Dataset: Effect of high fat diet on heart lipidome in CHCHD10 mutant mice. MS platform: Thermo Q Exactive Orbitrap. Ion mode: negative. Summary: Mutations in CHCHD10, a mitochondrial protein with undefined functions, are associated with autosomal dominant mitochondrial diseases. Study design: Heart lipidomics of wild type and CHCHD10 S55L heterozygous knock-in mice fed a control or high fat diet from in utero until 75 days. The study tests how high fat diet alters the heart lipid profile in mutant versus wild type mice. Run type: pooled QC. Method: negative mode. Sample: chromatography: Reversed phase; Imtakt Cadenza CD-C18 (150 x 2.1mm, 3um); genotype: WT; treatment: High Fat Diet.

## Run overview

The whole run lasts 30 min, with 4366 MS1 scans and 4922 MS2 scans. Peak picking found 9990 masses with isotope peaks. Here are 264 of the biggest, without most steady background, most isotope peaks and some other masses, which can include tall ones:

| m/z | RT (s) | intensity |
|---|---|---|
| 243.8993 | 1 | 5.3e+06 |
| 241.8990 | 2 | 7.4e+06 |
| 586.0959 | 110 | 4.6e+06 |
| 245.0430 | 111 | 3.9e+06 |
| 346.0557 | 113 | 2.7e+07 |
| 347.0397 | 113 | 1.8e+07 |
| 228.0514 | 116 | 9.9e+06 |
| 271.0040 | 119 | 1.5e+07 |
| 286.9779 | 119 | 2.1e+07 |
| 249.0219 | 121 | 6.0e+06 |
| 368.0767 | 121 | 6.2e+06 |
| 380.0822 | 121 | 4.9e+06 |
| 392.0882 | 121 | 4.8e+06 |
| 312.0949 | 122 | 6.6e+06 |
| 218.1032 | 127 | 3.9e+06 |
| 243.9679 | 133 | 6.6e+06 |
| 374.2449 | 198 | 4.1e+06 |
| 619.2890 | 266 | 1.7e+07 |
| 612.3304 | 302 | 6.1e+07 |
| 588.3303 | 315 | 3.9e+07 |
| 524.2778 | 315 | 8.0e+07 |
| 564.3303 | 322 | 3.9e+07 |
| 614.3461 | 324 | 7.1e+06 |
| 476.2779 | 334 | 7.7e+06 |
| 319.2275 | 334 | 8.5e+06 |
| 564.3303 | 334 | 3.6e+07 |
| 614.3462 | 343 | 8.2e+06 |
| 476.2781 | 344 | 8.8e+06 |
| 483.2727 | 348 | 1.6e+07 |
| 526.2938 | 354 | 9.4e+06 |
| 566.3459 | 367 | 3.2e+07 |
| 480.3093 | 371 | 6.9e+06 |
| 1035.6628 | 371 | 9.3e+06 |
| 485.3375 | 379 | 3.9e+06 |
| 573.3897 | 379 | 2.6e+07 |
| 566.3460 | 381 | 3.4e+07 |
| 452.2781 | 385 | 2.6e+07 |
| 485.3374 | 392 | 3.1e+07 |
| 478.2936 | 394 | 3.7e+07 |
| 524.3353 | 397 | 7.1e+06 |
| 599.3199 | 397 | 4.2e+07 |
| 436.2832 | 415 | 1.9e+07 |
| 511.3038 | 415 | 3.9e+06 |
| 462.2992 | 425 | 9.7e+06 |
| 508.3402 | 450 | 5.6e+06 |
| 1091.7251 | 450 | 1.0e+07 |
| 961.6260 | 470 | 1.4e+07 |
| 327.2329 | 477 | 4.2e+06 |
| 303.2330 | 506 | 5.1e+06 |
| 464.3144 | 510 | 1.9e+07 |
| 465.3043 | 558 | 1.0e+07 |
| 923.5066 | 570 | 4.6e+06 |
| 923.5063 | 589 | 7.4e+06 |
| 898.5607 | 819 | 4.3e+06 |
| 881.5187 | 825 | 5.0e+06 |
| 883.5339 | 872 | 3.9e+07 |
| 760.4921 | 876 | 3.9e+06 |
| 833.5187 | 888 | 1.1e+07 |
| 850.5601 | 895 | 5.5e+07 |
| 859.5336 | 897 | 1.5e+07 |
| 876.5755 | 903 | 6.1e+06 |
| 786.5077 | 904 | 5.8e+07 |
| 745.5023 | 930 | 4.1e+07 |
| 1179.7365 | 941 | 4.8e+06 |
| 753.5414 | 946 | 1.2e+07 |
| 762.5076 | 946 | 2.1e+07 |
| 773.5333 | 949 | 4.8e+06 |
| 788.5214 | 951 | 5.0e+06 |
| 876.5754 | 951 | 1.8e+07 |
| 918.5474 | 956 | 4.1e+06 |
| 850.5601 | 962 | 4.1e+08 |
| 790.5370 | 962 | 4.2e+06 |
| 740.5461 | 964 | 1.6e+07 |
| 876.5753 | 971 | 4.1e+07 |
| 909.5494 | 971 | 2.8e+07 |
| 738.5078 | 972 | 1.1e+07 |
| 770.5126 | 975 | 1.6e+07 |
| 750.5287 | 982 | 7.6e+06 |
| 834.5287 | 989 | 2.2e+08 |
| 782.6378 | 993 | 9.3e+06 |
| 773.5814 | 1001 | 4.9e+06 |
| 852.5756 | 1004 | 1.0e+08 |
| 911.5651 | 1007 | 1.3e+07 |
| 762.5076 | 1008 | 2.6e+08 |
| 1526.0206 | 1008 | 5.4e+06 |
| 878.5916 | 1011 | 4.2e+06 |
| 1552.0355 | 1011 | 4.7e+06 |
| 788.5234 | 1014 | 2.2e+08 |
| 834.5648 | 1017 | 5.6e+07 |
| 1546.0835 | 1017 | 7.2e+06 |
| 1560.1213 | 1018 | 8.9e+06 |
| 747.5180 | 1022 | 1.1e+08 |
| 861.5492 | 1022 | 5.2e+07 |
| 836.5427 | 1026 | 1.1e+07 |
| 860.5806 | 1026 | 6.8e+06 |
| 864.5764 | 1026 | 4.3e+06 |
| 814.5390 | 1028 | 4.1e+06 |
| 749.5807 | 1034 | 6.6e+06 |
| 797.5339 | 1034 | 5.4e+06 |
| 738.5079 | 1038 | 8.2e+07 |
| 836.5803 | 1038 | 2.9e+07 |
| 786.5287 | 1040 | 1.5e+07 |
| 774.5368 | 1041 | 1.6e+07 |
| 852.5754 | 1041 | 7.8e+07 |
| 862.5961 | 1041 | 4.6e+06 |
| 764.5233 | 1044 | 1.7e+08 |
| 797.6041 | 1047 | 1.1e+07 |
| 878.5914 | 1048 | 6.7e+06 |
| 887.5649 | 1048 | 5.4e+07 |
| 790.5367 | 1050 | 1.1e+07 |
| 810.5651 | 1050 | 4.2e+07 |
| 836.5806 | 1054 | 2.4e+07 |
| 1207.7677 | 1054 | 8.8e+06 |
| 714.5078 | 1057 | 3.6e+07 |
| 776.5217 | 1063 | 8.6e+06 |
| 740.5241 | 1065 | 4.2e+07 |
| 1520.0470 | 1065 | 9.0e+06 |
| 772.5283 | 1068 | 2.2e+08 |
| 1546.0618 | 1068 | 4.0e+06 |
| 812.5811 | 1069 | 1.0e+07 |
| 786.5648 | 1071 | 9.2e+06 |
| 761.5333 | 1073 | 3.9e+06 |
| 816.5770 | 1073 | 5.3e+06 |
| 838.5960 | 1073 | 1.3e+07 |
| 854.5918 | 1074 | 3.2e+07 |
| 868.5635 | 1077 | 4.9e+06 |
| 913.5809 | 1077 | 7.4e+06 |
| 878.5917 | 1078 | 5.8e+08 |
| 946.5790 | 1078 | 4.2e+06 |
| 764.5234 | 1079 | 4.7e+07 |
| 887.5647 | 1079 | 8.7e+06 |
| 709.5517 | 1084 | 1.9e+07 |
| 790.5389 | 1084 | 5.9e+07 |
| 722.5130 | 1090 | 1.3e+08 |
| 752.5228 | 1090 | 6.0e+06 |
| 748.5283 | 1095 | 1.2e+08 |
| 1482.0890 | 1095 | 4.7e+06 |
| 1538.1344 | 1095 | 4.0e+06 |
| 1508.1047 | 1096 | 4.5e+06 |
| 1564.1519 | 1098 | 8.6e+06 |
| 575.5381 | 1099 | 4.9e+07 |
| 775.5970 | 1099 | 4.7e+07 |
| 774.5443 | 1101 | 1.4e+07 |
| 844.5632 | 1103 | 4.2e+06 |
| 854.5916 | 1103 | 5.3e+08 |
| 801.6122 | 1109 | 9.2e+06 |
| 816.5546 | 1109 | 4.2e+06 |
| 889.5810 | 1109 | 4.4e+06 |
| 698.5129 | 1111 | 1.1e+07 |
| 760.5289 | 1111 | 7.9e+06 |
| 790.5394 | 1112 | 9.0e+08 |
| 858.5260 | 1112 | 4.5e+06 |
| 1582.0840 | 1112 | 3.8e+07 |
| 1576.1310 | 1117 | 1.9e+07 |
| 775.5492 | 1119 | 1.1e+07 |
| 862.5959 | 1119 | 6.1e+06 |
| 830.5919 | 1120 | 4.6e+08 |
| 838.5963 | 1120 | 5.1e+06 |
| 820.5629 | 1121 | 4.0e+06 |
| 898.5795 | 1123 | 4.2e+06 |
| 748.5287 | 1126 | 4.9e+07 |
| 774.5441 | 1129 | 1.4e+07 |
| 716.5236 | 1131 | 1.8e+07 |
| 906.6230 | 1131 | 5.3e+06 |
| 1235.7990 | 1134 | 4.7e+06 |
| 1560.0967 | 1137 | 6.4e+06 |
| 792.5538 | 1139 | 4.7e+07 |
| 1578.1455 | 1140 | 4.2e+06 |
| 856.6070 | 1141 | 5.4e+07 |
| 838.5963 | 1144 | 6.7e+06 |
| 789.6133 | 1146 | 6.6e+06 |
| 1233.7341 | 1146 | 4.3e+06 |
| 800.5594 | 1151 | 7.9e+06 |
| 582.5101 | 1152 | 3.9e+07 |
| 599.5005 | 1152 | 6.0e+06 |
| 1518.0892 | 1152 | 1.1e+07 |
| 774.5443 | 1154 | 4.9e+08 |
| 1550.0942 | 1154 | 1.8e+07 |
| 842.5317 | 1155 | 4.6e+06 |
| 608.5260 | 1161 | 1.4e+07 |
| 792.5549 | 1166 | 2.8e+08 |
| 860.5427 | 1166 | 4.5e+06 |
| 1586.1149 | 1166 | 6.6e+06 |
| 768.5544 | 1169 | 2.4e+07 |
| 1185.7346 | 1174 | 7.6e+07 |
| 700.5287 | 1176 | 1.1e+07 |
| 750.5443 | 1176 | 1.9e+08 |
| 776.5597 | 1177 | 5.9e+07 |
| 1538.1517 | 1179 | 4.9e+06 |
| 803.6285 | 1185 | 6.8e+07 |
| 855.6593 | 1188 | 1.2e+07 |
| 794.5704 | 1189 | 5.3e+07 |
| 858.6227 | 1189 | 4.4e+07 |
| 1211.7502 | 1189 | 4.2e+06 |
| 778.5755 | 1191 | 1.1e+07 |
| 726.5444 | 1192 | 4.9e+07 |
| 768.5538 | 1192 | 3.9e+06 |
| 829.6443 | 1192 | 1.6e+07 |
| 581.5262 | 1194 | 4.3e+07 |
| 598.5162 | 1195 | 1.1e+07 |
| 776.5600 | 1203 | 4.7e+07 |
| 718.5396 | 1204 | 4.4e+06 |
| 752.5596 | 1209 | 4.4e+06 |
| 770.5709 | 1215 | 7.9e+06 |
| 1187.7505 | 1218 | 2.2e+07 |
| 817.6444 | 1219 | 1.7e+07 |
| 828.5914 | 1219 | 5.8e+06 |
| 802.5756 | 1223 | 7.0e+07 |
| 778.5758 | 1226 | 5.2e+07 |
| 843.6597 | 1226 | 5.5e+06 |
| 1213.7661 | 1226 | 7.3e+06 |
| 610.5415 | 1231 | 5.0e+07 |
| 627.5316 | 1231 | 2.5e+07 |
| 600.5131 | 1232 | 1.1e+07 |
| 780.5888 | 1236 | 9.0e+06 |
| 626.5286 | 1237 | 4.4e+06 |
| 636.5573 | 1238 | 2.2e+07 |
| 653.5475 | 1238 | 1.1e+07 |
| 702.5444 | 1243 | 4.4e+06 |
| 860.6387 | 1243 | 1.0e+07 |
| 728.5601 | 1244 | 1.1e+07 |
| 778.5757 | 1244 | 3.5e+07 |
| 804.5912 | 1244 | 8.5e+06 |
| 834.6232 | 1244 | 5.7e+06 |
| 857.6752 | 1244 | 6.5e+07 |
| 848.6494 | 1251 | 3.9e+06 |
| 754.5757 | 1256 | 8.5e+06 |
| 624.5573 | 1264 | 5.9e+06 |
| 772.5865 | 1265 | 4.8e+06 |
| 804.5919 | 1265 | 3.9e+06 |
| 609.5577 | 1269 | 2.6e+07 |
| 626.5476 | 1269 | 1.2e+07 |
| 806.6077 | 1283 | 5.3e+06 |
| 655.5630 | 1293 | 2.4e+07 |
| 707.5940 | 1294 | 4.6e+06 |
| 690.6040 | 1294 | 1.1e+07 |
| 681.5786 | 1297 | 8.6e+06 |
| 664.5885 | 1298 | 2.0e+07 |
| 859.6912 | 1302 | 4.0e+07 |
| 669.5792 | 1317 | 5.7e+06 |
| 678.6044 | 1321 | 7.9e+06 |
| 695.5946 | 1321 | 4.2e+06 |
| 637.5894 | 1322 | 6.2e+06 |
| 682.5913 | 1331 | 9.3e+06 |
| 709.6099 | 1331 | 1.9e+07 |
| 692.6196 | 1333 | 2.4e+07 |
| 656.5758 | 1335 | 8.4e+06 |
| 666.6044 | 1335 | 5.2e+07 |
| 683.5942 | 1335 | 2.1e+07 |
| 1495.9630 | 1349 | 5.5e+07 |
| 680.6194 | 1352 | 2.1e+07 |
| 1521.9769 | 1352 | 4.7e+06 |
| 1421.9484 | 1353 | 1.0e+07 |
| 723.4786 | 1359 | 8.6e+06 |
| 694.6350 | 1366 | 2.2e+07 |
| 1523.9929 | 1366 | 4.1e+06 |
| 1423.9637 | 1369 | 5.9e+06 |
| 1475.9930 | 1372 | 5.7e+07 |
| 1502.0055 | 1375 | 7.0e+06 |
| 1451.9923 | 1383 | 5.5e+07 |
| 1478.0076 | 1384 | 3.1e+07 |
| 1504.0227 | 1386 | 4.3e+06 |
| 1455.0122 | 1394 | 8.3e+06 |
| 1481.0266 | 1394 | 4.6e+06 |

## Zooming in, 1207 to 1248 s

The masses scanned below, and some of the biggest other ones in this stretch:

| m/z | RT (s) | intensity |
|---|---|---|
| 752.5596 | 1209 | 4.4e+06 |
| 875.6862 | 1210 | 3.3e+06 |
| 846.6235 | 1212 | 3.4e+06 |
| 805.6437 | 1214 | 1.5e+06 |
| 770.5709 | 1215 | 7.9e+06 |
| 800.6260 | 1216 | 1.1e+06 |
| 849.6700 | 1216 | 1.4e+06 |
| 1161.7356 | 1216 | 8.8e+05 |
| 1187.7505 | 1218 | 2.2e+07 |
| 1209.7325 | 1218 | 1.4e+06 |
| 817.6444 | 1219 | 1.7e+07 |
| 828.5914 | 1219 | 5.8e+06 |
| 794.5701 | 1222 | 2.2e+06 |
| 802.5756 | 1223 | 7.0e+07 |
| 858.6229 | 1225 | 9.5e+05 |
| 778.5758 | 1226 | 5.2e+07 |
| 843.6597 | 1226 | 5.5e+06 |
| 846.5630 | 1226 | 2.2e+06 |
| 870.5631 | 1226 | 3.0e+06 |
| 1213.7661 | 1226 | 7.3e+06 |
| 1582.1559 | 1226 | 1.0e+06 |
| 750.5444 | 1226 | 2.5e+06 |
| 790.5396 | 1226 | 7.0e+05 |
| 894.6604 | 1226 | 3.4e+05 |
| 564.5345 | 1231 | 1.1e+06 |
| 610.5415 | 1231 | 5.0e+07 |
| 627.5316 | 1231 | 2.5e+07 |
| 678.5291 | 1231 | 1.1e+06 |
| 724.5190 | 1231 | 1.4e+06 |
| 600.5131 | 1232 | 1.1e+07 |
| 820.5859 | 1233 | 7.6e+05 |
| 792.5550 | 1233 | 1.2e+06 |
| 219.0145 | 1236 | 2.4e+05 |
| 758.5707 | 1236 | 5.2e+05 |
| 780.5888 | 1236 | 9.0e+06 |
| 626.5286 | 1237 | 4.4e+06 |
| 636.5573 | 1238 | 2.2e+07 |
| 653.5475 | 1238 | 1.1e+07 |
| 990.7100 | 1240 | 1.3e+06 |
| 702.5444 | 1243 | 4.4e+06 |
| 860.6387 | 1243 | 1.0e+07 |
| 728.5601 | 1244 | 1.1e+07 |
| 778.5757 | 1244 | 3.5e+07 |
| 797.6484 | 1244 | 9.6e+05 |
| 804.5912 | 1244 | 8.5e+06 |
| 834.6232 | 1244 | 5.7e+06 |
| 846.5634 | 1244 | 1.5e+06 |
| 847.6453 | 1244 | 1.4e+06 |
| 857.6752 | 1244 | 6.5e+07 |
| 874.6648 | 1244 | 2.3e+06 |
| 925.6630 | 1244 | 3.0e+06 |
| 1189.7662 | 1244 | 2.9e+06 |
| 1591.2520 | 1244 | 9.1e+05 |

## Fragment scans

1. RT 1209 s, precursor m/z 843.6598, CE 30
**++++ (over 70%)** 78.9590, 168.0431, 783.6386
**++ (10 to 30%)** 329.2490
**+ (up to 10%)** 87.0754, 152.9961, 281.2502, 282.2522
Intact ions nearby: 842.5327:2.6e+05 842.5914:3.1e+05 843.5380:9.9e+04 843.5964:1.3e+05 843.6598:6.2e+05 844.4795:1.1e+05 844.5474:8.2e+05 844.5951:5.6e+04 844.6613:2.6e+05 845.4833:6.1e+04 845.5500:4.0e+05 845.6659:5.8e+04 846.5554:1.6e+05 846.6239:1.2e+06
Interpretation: Fragments are those of a sphingomyelin. Mass fits SM 41:2;O2, C46H91N2O6P, as [M+HCOO]-. Only the total of carbons and double bonds is known.
Fragment ions:
- 783.6386: C45H88N2O6P- loss of C2H4O2
- 329.2490: C22H33O2-
- 168.0431: C4H11NO4P-
- 152.9961: C3H6O5P-
- 78.9590: O3P-

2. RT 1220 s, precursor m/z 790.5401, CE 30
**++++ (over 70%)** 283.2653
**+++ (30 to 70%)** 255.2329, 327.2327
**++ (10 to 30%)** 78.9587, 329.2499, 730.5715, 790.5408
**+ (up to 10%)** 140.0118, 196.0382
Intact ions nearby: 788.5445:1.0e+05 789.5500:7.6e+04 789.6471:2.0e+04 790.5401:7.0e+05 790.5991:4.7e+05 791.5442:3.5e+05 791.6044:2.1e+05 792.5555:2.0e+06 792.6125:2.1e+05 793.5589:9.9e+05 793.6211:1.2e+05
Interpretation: Fragments are those of a phosphatidylethanolamine. Mass fits PE 18:0_22:6, C45H78NO8P, as [M-H]-.
Fragment ions:
- 790.5408: C45H77NO8P- precursor
- 327.2327: C22H31O2-
- 255.2329: C16H31O2-
- 196.0382: C5H11NO5P-
- 140.0118: C2H7NO4P-
- 78.9587: O3P-

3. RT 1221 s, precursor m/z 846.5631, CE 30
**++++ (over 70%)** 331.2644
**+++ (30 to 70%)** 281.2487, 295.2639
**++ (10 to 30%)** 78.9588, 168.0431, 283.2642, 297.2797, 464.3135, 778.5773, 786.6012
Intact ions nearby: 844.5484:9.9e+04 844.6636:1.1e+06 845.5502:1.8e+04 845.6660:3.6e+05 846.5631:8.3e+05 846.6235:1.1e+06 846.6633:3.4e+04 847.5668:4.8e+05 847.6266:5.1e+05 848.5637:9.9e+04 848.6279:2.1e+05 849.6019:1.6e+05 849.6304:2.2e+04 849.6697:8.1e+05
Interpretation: [M-H+HCOONa]- of PE O-40:5, C45H82NO7P. This ion alone may not settle the call. Confidence 0.91.
Fragment ions:
- 778.5773: C45H81NO7P- loss of CHNaO2
- 331.2644: C22H35O2-
- 297.2797: C19H37O2-
- 295.2639: C19H35O2-
- 283.2642: C18H35O2-
- 281.2487: C18H33O2-
- 78.9588: O3P-

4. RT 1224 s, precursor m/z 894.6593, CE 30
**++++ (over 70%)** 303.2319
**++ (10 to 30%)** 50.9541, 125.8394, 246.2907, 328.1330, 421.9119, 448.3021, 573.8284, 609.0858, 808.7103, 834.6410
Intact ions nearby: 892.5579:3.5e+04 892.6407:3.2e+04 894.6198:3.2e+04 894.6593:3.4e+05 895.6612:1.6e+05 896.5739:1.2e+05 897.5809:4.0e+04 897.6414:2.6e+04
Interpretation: Likely the lipid PC O-42:5 (C50H92NO7P, [M+HCOO]-).

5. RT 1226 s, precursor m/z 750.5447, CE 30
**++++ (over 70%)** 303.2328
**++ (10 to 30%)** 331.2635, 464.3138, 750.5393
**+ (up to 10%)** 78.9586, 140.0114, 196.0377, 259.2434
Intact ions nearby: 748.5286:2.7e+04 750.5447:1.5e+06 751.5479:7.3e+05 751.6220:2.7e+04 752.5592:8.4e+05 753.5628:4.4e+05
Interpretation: Likely formula C43H78NO7P ([M-H]-, ion C43H77NO7P-). Confidence 0.98.
Fragment ions:
- 750.5393: C43H77NO7P- precursor
- 464.3138: C23H47NO6P-
- 331.2635: C22H35O2-
- 303.2328: C20H31O2-
- 259.2434: C19H31-
- 196.0377: C5H11NO5P-
- 140.0114: C2H7NO4P-
- 78.9586: O3P-

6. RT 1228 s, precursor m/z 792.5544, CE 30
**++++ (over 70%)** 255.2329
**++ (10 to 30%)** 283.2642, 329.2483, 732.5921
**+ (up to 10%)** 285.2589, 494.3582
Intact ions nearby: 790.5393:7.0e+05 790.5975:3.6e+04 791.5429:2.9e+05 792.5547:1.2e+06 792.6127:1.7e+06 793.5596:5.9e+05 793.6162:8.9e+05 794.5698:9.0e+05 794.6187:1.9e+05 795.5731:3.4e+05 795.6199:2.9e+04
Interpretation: Likely formula C45H80NO8P ([M-H]-, ion C45H79NO8P-). Confidence 0.99.
Chance of each structure for C45H80NO8P [M-H]-:
- PE-NMe2(22:5(4Z,7Z,10Z,13Z,16Z)/16:0), CCCCCC=CCC=CCC=CCC=CCC=CCCC(=O)OCC(COP(=O)(O)OCCN(C)C)OC(=O)CCCCCCCCCCCCCCC 0.17
- PE-NMe2(16:0/22:5(4Z,7Z,10Z,13Z,16Z)), CCCCCC=CCC=CCC=CCC=CCC=CCCC(=O)OC(COC(=O)CCCCCCCCCCCCCCC)COP(=O)(O)OCCN(C)C 0.15
- something else 0.68
Fragment ions:
- 329.2483: C22H33O2-
- 285.2589: C21H33-
- 283.2642: C18H35O2-
- 255.2329: C16H31O2-

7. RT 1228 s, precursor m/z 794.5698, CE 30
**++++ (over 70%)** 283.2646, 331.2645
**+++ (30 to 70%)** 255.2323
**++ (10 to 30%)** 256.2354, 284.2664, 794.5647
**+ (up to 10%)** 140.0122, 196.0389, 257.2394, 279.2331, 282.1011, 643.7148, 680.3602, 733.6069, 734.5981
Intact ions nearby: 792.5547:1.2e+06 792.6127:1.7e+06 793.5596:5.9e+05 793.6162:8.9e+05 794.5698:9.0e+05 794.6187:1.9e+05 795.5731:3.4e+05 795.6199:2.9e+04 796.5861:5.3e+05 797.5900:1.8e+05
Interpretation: phosphatidylethanolamine; PE 18:0_22:4; C45H82NO8P; [M-H]-.
Fragment ions:
- 794.5647: C45H81NO8P- precursor
- 331.2645: C22H35O2-
- 283.2646: C18H35O2-
- 279.2331: C18H31O2-
- 255.2323: C16H31O2-
- 196.0389: C5H11NO5P-
- 140.0122: C2H7NO4P-

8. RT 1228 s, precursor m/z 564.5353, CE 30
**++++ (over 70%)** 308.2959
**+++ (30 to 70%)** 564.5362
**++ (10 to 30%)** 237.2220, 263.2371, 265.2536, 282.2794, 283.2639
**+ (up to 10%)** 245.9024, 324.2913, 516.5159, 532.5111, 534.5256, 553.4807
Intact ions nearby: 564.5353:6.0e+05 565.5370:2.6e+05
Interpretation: Lipid Cer 36:1;O2 (C36H71NO3, [M-H]-), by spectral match.
Fragment ions:
- 564.5362: C36H70NO3- precursor
- 534.5256: C35H68NO2- loss of CH2O
- 532.5111: C35H66NO2- loss of CH4O
- 324.2913: C20H38NO2-
- 308.2959: C20H38NO-
- 283.2639: C18H35O2-
- 282.2794: C18H36NO-
- 265.2536: C18H33O-
- 263.2371: C18H31O-
- 237.2220: C16H29O-

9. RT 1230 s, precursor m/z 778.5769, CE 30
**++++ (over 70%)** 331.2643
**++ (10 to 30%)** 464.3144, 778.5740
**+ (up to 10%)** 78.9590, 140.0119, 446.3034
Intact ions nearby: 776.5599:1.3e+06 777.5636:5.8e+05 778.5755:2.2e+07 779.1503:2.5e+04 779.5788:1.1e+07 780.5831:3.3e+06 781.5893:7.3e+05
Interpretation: Comes out with scan 3, and together they fit one molecule, C45H82NO7P, as [M-H+HCOONa]- there and [M-H]- here. So this ion is probably C45H81NO7P-.
Fragment ions:
- 778.5740: C45H81NO7P- precursor
- 464.3144: C23H47NO6P-
- 446.3034: C23H45NO5P-
- 331.2643: C22H35O2-
- 140.0119: C2H7NO4P-
- 78.9590: O3P-

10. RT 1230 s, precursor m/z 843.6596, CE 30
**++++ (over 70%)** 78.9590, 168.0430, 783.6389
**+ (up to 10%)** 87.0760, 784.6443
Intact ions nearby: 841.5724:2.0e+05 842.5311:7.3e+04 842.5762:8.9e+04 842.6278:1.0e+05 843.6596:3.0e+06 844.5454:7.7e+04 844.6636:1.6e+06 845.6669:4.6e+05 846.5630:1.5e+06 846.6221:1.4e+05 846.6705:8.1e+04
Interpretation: SM 41:2;O2, C46H91N2O6P, [M+HCOO]-; sphingomyelin by its class-specific fragments.
Fragment ions:
- 783.6389: C45H88N2O6P- loss of C2H4O2
- 168.0430: C4H11NO4P-
- 78.9590: O3P-

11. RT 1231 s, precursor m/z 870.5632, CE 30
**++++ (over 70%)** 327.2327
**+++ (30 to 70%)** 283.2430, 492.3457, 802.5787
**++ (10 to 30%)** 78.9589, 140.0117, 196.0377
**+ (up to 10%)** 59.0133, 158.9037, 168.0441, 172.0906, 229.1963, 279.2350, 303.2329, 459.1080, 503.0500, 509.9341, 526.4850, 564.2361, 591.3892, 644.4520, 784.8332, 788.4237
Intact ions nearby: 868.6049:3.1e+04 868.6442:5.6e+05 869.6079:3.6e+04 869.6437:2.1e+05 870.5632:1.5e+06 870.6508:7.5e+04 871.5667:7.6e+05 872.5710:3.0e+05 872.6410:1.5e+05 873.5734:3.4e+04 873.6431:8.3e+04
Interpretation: [M-H+HCOONa]- of PE O-42:7, C47H82NO7P. This ion alone may not settle the call. Confidence 0.90.
Fragment ions:
- 526.4850: C32H64NO4-
- 327.2327: C22H31O2-
- 303.2329: C20H31O2-
- 283.2430: C21H31-
- 229.1963: C17H25-
- 168.0441: C4H11NO4P-
- 78.9589: O3P-
- 59.0133: C2H3O2-

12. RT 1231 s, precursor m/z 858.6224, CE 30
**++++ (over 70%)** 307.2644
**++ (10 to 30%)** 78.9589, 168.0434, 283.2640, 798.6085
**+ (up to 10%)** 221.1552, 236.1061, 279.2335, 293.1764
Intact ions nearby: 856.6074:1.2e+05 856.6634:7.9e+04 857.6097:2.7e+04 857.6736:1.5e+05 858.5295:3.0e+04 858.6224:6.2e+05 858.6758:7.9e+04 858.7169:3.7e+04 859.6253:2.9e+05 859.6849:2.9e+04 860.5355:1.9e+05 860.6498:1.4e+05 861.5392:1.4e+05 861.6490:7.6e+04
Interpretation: [M+HCOO]- of PC 38:2, C46H88NO8P. Confidence 0.93.
Fragment ions:
- 307.2644: C20H35O2-
- 293.1764: C17H25O4-
- 283.2640: C18H35O2-
- 279.2335: C18H31O2-
- 236.1061: C9H19NO4P-
- 221.1552: C14H21O2-
- 168.0434: C4H11NO4P-
- 78.9589: O3P-

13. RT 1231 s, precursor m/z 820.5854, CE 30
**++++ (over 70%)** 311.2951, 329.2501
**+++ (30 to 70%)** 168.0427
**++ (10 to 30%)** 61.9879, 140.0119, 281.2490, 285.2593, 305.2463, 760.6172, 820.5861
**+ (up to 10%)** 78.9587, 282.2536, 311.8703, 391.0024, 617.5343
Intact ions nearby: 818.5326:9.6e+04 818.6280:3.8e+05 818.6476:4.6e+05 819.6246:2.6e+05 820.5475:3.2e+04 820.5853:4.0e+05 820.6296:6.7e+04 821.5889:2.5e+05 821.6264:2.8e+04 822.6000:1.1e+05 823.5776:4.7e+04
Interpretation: PE 20:0_22:5, C47H84NO8P, [M-H]-; phosphatidylethanolamine by its class-specific fragments. Chain lengths come from the fragments; sn-positions and double-bond positions are open.
Fragment ions:
- 820.5861: C47H83NO8P- precursor
- 311.2951: C20H39O2-
- 285.2593: C21H33-
- 281.2490: C18H33O2-
- 168.0427: C4H11NO4P-
- 140.0119: C2H7NO4P-
- 78.9587: O3P-

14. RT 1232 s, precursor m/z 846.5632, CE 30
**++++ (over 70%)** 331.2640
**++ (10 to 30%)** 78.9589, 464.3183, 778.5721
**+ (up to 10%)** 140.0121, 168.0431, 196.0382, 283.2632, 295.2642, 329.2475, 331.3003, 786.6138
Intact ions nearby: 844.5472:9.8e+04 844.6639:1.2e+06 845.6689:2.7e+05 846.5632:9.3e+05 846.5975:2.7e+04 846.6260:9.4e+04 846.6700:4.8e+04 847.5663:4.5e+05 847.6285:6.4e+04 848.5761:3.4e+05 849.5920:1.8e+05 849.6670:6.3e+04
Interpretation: [M-H+HCOONa]- of PE O-40:5, C45H82NO7P. This ion alone may not settle the call. Confidence 0.91.
Fragment ions:
- 331.3003: C23H39O-
- 331.2640: C22H35O2-
- 329.2475: C22H33O2-
- 295.2642: C19H35O2-
- 283.2632: C18H35O2-
- 78.9589: O3P-

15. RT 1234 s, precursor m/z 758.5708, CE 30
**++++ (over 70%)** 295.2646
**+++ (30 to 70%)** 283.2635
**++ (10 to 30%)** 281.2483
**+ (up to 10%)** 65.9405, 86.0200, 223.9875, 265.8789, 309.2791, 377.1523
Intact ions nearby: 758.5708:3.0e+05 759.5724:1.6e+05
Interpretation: Ion formula C42H81NO8P-; adduct and structure open. Confidence 1.00. Likely class: Glycerophospholipids.
Fragment ions:
- 377.1523: C20H26O5P-
- 309.2791: C20H37O2-
- 295.2646: C19H35O2-
- 283.2635: C18H35O2-
- 281.2483: C18H33O2-

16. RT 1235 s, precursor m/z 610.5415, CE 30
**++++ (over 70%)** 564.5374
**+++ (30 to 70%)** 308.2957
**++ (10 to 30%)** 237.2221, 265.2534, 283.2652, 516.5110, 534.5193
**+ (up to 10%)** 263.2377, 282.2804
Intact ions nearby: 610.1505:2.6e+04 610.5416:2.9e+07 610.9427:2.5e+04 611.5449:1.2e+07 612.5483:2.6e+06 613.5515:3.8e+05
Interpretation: Elutes with scan 8, and together they fit one molecule, C36H71NO3, as [M-H]- there and [M+HCOO]- here. So this ion is probably C37H72NO5-.
Fragment ions:
- 564.5374: C36H70NO3- loss of CH2O2
- 308.2957: C20H38NO-
- 283.2652: C18H35O2-
- 282.2804: C18H36NO-
- 265.2534: C18H33O-
- 263.2377: C18H31O-
- 237.2221: C16H29O-

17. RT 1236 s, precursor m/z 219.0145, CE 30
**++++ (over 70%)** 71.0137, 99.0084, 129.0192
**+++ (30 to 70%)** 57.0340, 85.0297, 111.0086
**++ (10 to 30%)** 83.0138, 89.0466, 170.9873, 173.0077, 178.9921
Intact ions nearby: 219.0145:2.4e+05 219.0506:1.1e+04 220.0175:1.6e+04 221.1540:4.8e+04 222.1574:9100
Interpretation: Ion formula C7H7O8-; adduct and structure open. Confidence 0.99.
Fragment ions:
- 129.0192: C5H5O4- loss of C2H2O4
- 111.0086: C5H3O3- loss of C2H4O5
- 99.0084: C4H3O3- loss of C3H4O5
- 85.0297: C4H5O2- loss of C3H2O6
- 83.0138: C4H3O2- loss of C3H4O6
- 71.0137: C3H3O2- loss of C4H4O6
- 57.0340: C3H5O- loss of C4H2O7

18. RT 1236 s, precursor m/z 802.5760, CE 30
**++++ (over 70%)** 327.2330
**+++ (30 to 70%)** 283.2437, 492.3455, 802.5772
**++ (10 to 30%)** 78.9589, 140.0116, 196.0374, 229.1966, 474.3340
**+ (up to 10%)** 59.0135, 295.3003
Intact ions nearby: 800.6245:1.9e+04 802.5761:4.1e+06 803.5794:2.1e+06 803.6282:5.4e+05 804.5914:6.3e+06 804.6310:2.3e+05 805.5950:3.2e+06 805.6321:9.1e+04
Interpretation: Appears at about the same time as scan 11, and the two masses fit one molecule, C47H82NO7P, as [M-H+HCOONa]- there and [M-H]- here. So this ion is probably C47H81NO7P-.
Fragment ions:
- 802.5772: C47H81NO7P- precursor
- 492.3455: C25H51NO6P-
- 474.3340: C25H49NO5P-
- 327.2330: C22H31O2-
- 295.3003: C20H39O-
- 283.2437: C21H31-
- 229.1966: C17H25-
- 196.0374: C5H11NO5P-
- 140.0116: C2H7NO4P-
- 78.9589: O3P-
- 59.0135: C2H3O2-

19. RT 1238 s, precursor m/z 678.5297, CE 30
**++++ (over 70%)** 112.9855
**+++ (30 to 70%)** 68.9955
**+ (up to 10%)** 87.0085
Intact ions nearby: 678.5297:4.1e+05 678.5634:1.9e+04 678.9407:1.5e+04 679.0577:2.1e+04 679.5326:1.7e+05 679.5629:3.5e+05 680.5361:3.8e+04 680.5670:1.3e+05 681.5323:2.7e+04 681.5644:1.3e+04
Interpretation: Comes out with scan 8, and the two masses fit one molecule, C36H71NO3, as [M-H]- there and [M+CF3COO]- here. Without that clue: Ion formula C38H73NNaO7-; adduct and structure open. This ion alone may not settle the call. Confidence 0.97.
Fragment ions:
- 112.9855: C2H2NaO4-
- 87.0085: C3H3O3-
- 68.9955: CH2NaO2-

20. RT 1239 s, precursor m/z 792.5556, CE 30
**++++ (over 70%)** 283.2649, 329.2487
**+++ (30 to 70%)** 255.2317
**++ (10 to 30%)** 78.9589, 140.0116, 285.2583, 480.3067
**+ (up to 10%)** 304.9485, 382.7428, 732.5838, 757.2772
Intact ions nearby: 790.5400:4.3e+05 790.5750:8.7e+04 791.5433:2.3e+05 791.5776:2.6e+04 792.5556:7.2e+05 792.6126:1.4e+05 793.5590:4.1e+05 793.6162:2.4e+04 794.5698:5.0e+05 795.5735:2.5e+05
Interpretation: phosphatidylethanolamine; PE 18:0_22:5; C45H80NO8P; [M-H]-.
Fragment ions:
- 329.2487: C22H33O2-
- 285.2583: C21H33-
- 283.2649: C18H35O2-
- 140.0116: C2H7NO4P-
- 78.9589: O3P-

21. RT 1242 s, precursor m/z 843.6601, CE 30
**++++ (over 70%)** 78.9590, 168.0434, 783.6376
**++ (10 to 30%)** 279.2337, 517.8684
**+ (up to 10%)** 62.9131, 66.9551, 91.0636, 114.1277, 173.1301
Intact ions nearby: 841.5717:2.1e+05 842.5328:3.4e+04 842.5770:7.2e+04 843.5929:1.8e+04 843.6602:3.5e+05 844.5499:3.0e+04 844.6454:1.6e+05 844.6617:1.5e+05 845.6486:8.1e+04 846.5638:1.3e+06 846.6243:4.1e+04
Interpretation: SM 41:2;O2, C46H91N2O6P, [M+HCOO]-; sphingomyelin by its class-specific fragments.
Fragment ions:
- 783.6376: C45H88N2O6P- loss of C2H4O2
- 279.2337: C18H31O2-
- 173.1301: C8H17N2O2-
- 168.0434: C4H11NO4P-
- 78.9590: O3P-

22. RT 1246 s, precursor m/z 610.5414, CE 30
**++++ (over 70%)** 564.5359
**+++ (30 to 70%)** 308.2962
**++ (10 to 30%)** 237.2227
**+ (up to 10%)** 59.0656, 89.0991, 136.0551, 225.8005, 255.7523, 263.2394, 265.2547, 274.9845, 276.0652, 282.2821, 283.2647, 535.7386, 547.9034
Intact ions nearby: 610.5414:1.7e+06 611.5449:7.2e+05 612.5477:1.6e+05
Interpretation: This mass peaks at the same time as that of scan 8, and the two masses fit one molecule, C36H71NO3, as [M-H]- there and [M+HCOO]- here. The ion is then C37H72NO5-.
Fragment ions:
- 564.5359: C36H70NO3- loss of CH2O2
- 308.2962: C20H38NO-
- 283.2647: C18H35O2-
- 237.2227: C16H29O-

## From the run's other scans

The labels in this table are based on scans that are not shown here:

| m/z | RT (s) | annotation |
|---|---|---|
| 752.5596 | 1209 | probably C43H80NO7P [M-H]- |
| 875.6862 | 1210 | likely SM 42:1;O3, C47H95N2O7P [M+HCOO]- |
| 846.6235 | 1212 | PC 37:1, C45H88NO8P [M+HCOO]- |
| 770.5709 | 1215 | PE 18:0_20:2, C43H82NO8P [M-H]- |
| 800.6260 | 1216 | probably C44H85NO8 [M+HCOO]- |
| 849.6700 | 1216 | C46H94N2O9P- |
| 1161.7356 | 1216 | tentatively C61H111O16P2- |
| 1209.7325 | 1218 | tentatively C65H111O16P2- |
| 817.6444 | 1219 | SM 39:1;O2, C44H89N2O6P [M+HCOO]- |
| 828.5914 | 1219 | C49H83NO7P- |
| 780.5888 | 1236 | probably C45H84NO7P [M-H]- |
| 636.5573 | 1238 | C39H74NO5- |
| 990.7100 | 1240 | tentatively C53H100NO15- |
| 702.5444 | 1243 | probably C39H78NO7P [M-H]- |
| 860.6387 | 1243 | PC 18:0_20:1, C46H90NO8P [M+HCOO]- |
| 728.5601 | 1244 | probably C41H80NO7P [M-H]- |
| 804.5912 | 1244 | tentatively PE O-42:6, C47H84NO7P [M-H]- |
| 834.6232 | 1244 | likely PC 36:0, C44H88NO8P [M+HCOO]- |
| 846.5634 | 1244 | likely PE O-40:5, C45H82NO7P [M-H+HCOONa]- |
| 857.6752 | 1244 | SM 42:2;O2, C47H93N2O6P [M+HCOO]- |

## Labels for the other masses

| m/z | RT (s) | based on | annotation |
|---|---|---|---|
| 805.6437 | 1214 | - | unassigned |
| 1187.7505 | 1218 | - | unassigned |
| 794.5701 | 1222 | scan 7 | PE 18:0_22:4, C45H82NO8P [M-H]- |
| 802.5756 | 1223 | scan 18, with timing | probably [M-H]- of the molecule that gives 870.5631 (likely PE O-42:7) |
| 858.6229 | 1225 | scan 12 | PC 38:2, C46H88NO8P [M+HCOO]- |
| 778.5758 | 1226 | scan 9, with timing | probably [M-H]- of the molecule that gives 846.5630 (likely PE O-40:5) |
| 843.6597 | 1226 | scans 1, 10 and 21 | SM 41:2;O2, C46H91N2O6P [M+HCOO]- |
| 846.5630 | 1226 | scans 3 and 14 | likely PE O-40:5, C45H82NO7P [M-H+HCOONa]- |
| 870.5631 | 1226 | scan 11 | likely PE O-42:7, C47H82NO7P [M-H+HCOONa]- |
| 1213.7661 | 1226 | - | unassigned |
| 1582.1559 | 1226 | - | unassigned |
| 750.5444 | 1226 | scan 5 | probably C43H78NO7P [M-H]- |
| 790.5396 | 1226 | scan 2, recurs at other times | PE 18:0_22:6, C45H78NO8P [M-H]- (perhaps background, or a peak's tail) |
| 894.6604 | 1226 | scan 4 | likely PC O-42:5, C50H92NO7P [M+HCOO]- |
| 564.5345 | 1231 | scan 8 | putatively Cer 36:1;O2, C36H71NO3 [M-H]- |
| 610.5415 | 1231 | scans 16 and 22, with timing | probably [M+HCOO]- of the molecule that gives 564.5345 (putatively Cer 36:1;O2) |
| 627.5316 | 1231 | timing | probably [M+NO3]- of the molecule that gives 564.5345 (putatively Cer 36:1;O2) |
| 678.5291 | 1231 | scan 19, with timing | probably C38H73NNaO7-, though it may just be [M+CF3COO]- of the molecule that gives 564.5345 (putatively Cer 36:1;O2) |
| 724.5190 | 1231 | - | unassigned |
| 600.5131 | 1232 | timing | probably [M+Cl]- of the molecule that gives 564.5345 (putatively Cer 36:1;O2) |
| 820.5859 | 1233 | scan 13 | PE 20:0_22:5, C47H84NO8P [M-H]- |
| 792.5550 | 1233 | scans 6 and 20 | PE 18:0_22:5, C45H80NO8P [M-H]- |
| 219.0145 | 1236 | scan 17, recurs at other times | C7H7O8- (perhaps background, or a peak's tail) |
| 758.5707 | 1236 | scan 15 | C42H81NO8P- |
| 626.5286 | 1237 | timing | probably [M+Cl]- of the molecule that gives 636.5573 (C38H73NO3) |
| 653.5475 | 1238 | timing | probably [M+NO3]- of the molecule that gives 636.5573 (C38H73NO3) |
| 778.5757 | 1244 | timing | probably [M-H]- of the molecule that gives 846.5634 (likely PE O-40:5) |
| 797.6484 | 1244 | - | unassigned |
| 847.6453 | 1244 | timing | probably [M+Cl]- of the molecule that gives 857.6752 (SM 42:2;O2) |
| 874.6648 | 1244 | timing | probably [M+NO3]- of the molecule that gives 857.6752 (SM 42:2;O2) |
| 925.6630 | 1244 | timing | probably [M+HCOO+HCOONa]- of the molecule that gives 857.6752 (SM 42:2;O2) |
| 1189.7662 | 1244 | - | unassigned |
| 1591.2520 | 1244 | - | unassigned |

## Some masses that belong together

- At 1226 s, 2 masses probably come from one molecule, likely PE O-42:7 (C47H82NO7P): 870.5631 [M-H+HCOONa]- and 802.5756 [M-H]-.
- At 1226 s, 2 masses probably come from one molecule, likely PE O-40:5 (C45H82NO7P): 846.5630 [M-H+HCOONa]- and 778.5758 [M-H]-.
- At 1231 s, 4 masses probably come from one molecule, putatively Cer 36:1;O2 (C36H71NO3): 564.5345 [M-H]-, 610.5415 [M+HCOO]-, 600.5131 [M+Cl]- and 627.5316 [M+NO3]-.
- At 1238 s, 3 masses probably come from one molecule, C38H73NO3: 636.5573 [M+HCOO]-, 626.5286 [M+Cl]- and 653.5475 [M+NO3]-.
- At 1244 s, 4 masses probably come from one molecule, SM 42:2;O2 (C47H93N2O6P): 857.6752 [M+HCOO]-, 847.6453 [M+Cl]-, 874.6648 [M+NO3]- and 925.6630 [M+HCOO+HCOONa]-.
- At 1244 s, 2 masses probably come from one molecule, likely PE O-40:5 (C45H82NO7P): 846.5634 [M-H+HCOONa]- and 778.5757 [M-H]-.